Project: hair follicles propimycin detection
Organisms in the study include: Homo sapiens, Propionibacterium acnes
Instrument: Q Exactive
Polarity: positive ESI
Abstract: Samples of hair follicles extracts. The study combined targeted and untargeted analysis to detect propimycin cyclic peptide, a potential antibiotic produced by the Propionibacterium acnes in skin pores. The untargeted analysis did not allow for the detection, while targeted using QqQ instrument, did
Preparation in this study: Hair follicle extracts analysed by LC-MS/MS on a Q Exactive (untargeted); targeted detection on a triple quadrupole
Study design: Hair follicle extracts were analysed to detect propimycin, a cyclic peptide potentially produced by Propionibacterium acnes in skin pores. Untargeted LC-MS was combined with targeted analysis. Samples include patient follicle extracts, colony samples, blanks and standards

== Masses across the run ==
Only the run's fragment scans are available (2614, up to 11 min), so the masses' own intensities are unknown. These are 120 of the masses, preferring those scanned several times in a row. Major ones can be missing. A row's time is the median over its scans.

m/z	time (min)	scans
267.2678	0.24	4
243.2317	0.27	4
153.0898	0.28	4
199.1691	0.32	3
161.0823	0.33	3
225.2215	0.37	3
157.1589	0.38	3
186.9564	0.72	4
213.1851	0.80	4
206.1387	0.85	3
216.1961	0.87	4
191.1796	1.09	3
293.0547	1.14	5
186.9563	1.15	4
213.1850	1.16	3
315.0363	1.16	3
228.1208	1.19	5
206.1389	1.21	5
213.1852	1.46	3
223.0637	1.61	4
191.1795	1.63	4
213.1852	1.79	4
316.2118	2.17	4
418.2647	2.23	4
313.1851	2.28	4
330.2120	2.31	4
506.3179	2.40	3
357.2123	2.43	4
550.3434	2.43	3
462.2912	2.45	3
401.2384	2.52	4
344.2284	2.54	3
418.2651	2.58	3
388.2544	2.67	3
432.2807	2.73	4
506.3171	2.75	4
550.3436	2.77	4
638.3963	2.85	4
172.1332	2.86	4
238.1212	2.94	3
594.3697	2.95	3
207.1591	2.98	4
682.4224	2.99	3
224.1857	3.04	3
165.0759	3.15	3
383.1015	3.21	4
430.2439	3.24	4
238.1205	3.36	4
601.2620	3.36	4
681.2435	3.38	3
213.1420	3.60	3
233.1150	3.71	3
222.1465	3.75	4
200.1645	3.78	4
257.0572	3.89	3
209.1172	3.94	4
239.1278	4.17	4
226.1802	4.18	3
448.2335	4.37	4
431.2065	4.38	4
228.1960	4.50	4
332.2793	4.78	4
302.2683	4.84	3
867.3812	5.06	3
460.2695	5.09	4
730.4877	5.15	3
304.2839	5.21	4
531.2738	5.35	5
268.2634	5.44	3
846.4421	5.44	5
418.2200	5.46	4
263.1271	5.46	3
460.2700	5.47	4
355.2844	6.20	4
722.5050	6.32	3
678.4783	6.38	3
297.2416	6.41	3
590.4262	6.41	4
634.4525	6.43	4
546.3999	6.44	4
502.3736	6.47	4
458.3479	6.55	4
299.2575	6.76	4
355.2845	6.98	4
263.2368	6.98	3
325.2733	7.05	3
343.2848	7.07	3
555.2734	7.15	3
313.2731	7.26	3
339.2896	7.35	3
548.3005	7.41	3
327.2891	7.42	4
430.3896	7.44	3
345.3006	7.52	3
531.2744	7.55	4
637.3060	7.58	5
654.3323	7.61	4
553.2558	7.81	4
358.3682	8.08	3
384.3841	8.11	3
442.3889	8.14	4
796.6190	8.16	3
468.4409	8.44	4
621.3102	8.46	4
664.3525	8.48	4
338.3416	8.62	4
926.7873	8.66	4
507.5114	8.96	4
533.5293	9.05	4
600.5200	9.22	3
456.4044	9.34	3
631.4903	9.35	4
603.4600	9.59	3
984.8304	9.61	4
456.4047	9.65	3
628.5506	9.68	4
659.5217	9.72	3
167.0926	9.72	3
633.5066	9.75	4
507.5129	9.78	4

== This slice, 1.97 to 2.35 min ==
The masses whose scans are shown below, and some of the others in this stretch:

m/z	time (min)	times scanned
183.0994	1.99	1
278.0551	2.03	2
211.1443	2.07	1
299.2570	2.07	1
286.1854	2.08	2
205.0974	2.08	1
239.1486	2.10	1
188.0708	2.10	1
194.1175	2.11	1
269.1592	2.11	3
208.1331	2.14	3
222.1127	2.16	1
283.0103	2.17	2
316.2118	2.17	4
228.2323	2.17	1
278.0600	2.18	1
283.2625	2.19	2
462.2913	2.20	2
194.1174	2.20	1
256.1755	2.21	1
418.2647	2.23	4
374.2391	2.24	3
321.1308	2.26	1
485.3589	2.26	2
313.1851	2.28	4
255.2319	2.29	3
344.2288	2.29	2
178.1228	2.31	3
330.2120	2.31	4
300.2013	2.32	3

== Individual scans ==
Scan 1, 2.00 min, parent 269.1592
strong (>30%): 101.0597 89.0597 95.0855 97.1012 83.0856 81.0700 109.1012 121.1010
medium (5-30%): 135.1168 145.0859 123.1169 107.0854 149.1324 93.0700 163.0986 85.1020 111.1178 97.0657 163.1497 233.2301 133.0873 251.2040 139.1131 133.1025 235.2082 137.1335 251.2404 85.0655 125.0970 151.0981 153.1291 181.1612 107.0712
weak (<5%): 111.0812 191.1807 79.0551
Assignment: The ion is C11H25O7+. Another ion of the same compound would help confirm this.

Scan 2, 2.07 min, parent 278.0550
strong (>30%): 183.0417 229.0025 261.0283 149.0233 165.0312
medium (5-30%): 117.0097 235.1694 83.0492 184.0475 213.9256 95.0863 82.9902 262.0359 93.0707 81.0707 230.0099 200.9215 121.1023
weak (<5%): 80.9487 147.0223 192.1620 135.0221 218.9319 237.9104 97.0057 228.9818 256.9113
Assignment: Best ion formula, uncertain: C6H18NO7P2+.

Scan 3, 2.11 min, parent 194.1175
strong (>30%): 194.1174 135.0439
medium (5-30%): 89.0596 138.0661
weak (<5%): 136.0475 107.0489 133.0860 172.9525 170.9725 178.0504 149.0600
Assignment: Assigned product ions: 135.0439 C8H7O2+, 107.0489 C7H7O+. The ion is C11H16NO2+.

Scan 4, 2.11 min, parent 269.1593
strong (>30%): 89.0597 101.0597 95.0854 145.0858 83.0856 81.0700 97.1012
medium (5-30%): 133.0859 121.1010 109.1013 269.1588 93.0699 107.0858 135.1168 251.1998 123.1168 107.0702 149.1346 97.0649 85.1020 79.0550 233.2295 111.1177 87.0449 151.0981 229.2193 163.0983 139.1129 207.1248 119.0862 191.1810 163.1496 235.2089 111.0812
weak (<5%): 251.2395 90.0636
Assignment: The ion is C11H25O7+. Another ion of the same compound would help confirm this.

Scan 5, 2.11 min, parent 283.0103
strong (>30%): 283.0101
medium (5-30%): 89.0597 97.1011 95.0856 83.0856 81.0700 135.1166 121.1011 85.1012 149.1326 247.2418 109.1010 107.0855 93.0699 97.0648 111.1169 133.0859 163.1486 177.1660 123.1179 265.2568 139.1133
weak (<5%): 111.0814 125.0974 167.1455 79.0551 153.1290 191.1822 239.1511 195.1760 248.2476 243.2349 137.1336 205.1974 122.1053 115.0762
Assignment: By mass alone: 97.0648 C6H9O+, 89.0597 C4H9O2+, 81.0700 C6H9+, 79.0551 C6H7+.

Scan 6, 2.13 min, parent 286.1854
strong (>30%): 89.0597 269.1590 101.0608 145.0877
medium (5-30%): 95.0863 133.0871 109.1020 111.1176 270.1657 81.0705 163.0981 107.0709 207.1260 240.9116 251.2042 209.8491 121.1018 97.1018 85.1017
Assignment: Assigned product ions: 269.1590 C11H25O7+, 95.0863 C7H11+, 89.0597 C4H9O2+. The ion is C11H28NO7+.

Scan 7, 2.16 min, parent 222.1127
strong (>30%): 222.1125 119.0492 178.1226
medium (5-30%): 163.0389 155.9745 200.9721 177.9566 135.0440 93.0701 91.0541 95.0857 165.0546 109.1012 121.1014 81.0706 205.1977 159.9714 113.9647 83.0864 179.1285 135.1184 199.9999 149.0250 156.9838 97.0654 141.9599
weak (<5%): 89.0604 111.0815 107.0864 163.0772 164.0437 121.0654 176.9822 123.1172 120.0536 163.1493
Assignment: Assigned product ions: 178.1226 C11H16NO+, 119.0492 C8H7O+. The ion is C12H16NO3+.

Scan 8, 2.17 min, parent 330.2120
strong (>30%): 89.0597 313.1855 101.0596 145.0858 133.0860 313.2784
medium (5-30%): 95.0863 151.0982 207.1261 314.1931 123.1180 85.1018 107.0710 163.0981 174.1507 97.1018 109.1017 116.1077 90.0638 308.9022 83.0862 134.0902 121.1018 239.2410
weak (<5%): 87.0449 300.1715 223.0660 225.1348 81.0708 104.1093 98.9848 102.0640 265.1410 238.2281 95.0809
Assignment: Peaks explained: 313.1855 C13H29O8+, 145.0858 C7H13O3+, 101.0596 C5H9O2+, 89.0597 C4H9O2+. Likely formula C13H28O8 ([M+NH4]+, ion C13H32NO8+).
Structure candidates for C13H28O8 [M+NH4]+, most likely first: OCCOCCOCCOCC(O)COCCOCCO (in silico) 15%; pentaerythritol ethoxylate (3/4 EO/OH), OCCOCC(COCCO)(COCCO)COCCO 4%; something else 81%

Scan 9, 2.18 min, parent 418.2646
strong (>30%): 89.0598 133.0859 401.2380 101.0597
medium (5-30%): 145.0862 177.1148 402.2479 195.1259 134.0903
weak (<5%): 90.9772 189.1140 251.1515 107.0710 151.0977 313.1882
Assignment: Assigned ions: 133.0859 C6H13O3+, 89.0598 C4H9O2+. Likely formula C17H36O10 ([M+NH4]+, ion C17H40NO10+).
Structure candidates for C17H36O10 [M+NH4]+, most likely first: OCCOCCOCCOCCOCCOCC(O)COCCOCCO (in silico) 8%; OCCOCCOCCOCCOCC(O)COCCOCCOCCO (in silico) 7%; something else 85%

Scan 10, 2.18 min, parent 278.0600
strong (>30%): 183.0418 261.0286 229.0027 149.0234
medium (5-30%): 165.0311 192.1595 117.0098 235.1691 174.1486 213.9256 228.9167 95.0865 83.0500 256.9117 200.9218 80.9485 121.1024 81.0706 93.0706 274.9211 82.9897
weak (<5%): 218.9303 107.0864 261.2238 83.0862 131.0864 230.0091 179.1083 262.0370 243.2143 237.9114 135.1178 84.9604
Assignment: By mass alone: 93.0706 C7H9+, 83.0500 C5H7O+, 81.0706 C6H9+.

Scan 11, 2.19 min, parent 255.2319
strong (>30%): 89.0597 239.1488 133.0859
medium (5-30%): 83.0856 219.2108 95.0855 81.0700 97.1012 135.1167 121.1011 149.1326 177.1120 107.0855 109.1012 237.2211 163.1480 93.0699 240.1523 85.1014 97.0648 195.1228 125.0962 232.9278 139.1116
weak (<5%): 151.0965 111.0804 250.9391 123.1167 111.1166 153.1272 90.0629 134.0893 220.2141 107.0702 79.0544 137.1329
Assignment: The ion is C16H31O2+.

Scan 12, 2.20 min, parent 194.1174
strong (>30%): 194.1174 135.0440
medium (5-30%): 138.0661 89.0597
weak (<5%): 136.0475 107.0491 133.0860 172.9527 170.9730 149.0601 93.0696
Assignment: Fragments: 135.0440 C8H7O2+, 107.0491 C7H7O+. The ion is C11H16NO2+.

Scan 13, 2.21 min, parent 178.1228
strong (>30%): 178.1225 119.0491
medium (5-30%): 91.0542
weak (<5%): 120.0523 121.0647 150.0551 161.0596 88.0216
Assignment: Assigned ions: 119.0491 C8H7O+, 91.0542 C7H7+. The ion is C11H16NO+.

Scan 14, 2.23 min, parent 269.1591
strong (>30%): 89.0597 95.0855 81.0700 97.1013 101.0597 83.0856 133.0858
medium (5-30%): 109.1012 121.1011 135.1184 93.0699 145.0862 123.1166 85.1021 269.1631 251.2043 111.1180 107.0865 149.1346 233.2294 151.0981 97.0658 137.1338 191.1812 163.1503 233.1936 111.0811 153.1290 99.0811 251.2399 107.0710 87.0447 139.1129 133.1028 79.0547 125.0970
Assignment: Best ion formula, uncertain: C11H25O7+. This spectrum alone may not be enough to confirm it.

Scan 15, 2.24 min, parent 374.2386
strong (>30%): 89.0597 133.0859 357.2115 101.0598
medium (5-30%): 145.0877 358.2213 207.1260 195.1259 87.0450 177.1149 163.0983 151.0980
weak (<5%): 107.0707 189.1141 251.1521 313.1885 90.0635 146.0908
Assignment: Assigned product ions: 357.2115 C15H33O9+, 133.0859 C6H13O3+, 101.0598 C5H9O2+, 89.0597 C4H9O2+. The ion is C15H36NO9+. Likely class: Glycerolipids.

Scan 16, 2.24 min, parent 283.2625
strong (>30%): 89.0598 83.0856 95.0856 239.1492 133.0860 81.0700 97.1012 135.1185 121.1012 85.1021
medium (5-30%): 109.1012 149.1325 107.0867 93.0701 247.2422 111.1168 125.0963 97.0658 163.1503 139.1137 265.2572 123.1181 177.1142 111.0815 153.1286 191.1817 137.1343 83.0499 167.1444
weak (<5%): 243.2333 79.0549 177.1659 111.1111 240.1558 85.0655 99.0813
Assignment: Assigned ions: 109.1012 C8H13+, 97.1012 C7H13+, 95.0856 C7H11+, 85.1021 C6H13+, 83.0856 C6H11+, 81.0700 C6H9+. The ion is C18H35O2+.

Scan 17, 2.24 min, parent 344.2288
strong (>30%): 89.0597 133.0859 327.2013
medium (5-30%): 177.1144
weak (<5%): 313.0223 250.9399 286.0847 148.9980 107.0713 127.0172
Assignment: Fragments: 133.0859 C6H13O3+, 89.0597 C4H9O2+. [M+NH4]+ of C14H30O8: heptaethylene glycol, OCCOCCOCCOCCOCCOCCOCCO. Likely class: Organooxygen compounds.
Structure candidates for C14H30O8 [M+NH4]+, most likely first: heptaethylene glycol, OCCOCCOCCOCCOCCOCCOCCO 95%; something else 5%

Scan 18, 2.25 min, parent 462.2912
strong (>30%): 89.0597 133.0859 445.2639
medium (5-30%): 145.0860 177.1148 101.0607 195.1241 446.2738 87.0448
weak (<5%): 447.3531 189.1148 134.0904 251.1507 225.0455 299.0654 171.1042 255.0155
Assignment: Assigned ions: 445.2639 C19H41O11+, 145.0860 C7H13O3+, 133.0859 C6H13O3+, 89.0597 C4H9O2+. Likely formula C19H40O11 ([M+NH4]+, ion C19H44NO11+). Likely class: Glycerolipids.
Structure candidates for C19H40O11 [M+NH4]+, most likely first: OCCOCCOCCOCCOCC(O)COCCOCCOCCOCCO (in silico) 14%; OCCOCCOCCOCCOCCOCCOCCOCCOCC(O)CO (in silico) 3%; something else 83%

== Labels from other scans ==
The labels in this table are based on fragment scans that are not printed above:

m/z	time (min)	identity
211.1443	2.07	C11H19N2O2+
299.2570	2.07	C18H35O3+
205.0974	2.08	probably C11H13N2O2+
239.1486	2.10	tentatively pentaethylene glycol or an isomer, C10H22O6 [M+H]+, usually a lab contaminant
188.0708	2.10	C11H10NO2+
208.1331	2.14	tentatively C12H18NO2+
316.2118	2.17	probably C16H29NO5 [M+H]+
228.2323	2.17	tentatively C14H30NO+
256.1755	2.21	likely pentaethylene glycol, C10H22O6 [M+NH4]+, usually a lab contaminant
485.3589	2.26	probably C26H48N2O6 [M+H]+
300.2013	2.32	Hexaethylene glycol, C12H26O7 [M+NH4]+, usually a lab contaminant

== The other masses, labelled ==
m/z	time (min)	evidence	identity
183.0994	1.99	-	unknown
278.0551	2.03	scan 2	tentatively C6H18NO7P2+
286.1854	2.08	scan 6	C11H28NO7+, in a PEG-type series, so probably a contaminant
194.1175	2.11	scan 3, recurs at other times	C11H16NO2+ (perhaps background, or a peak's tail)
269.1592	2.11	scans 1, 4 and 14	probably C11H25O7+, in a PEG-type series, so probably a contaminant
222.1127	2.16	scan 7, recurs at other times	C12H16NO3+ (perhaps background, or a peak's tail)
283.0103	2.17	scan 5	unknown
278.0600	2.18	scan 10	unknown
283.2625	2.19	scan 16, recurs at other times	C18H35O2+ (perhaps background, or a peak's tail)
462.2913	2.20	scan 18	probably C19H40O11 [M+NH4]+, in a PEG-type series, so probably a contaminant
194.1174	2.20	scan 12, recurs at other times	C11H16NO2+ (perhaps background, or a peak's tail)
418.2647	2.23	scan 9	probably C17H36O10 [M+NH4]+, in a PEG-type series, so probably a contaminant
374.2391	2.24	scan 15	C15H36NO9+, in a PEG-type series, so probably a contaminant
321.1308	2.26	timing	probably [M+K]+ of the molecule that gives 300.2013 (Hexaethylene glycol), usually a lab contaminant
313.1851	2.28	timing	probably [M+H]+ of the molecule that gives 330.2120 (C13H28O8), in a PEG-type series, so probably a contaminant
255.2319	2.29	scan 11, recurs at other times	C16H31O2+ (perhaps background, or a peak's tail)
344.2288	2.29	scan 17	heptaethylene glycol, C14H30O8 [M+NH4]+, usually a lab contaminant
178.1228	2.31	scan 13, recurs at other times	C11H16NO+ (perhaps background, or a peak's tail)
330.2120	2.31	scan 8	probably C13H28O8 [M+NH4]+, in a PEG-type series, so probably a contaminant

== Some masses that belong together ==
- At 2.31 min, 2 masses probably come from one molecule, C13H28O8, in a PEG-type series, so probably a contaminant: 330.2120 [M+NH4]+ and 313.1851 [M+H]+.
- At 2.32 min, 2 masses probably come from one molecule, Hexaethylene glycol (C12H26O7), usually a lab contaminant: 300.2013 [M+NH4]+ and 321.1308 [M+K]+.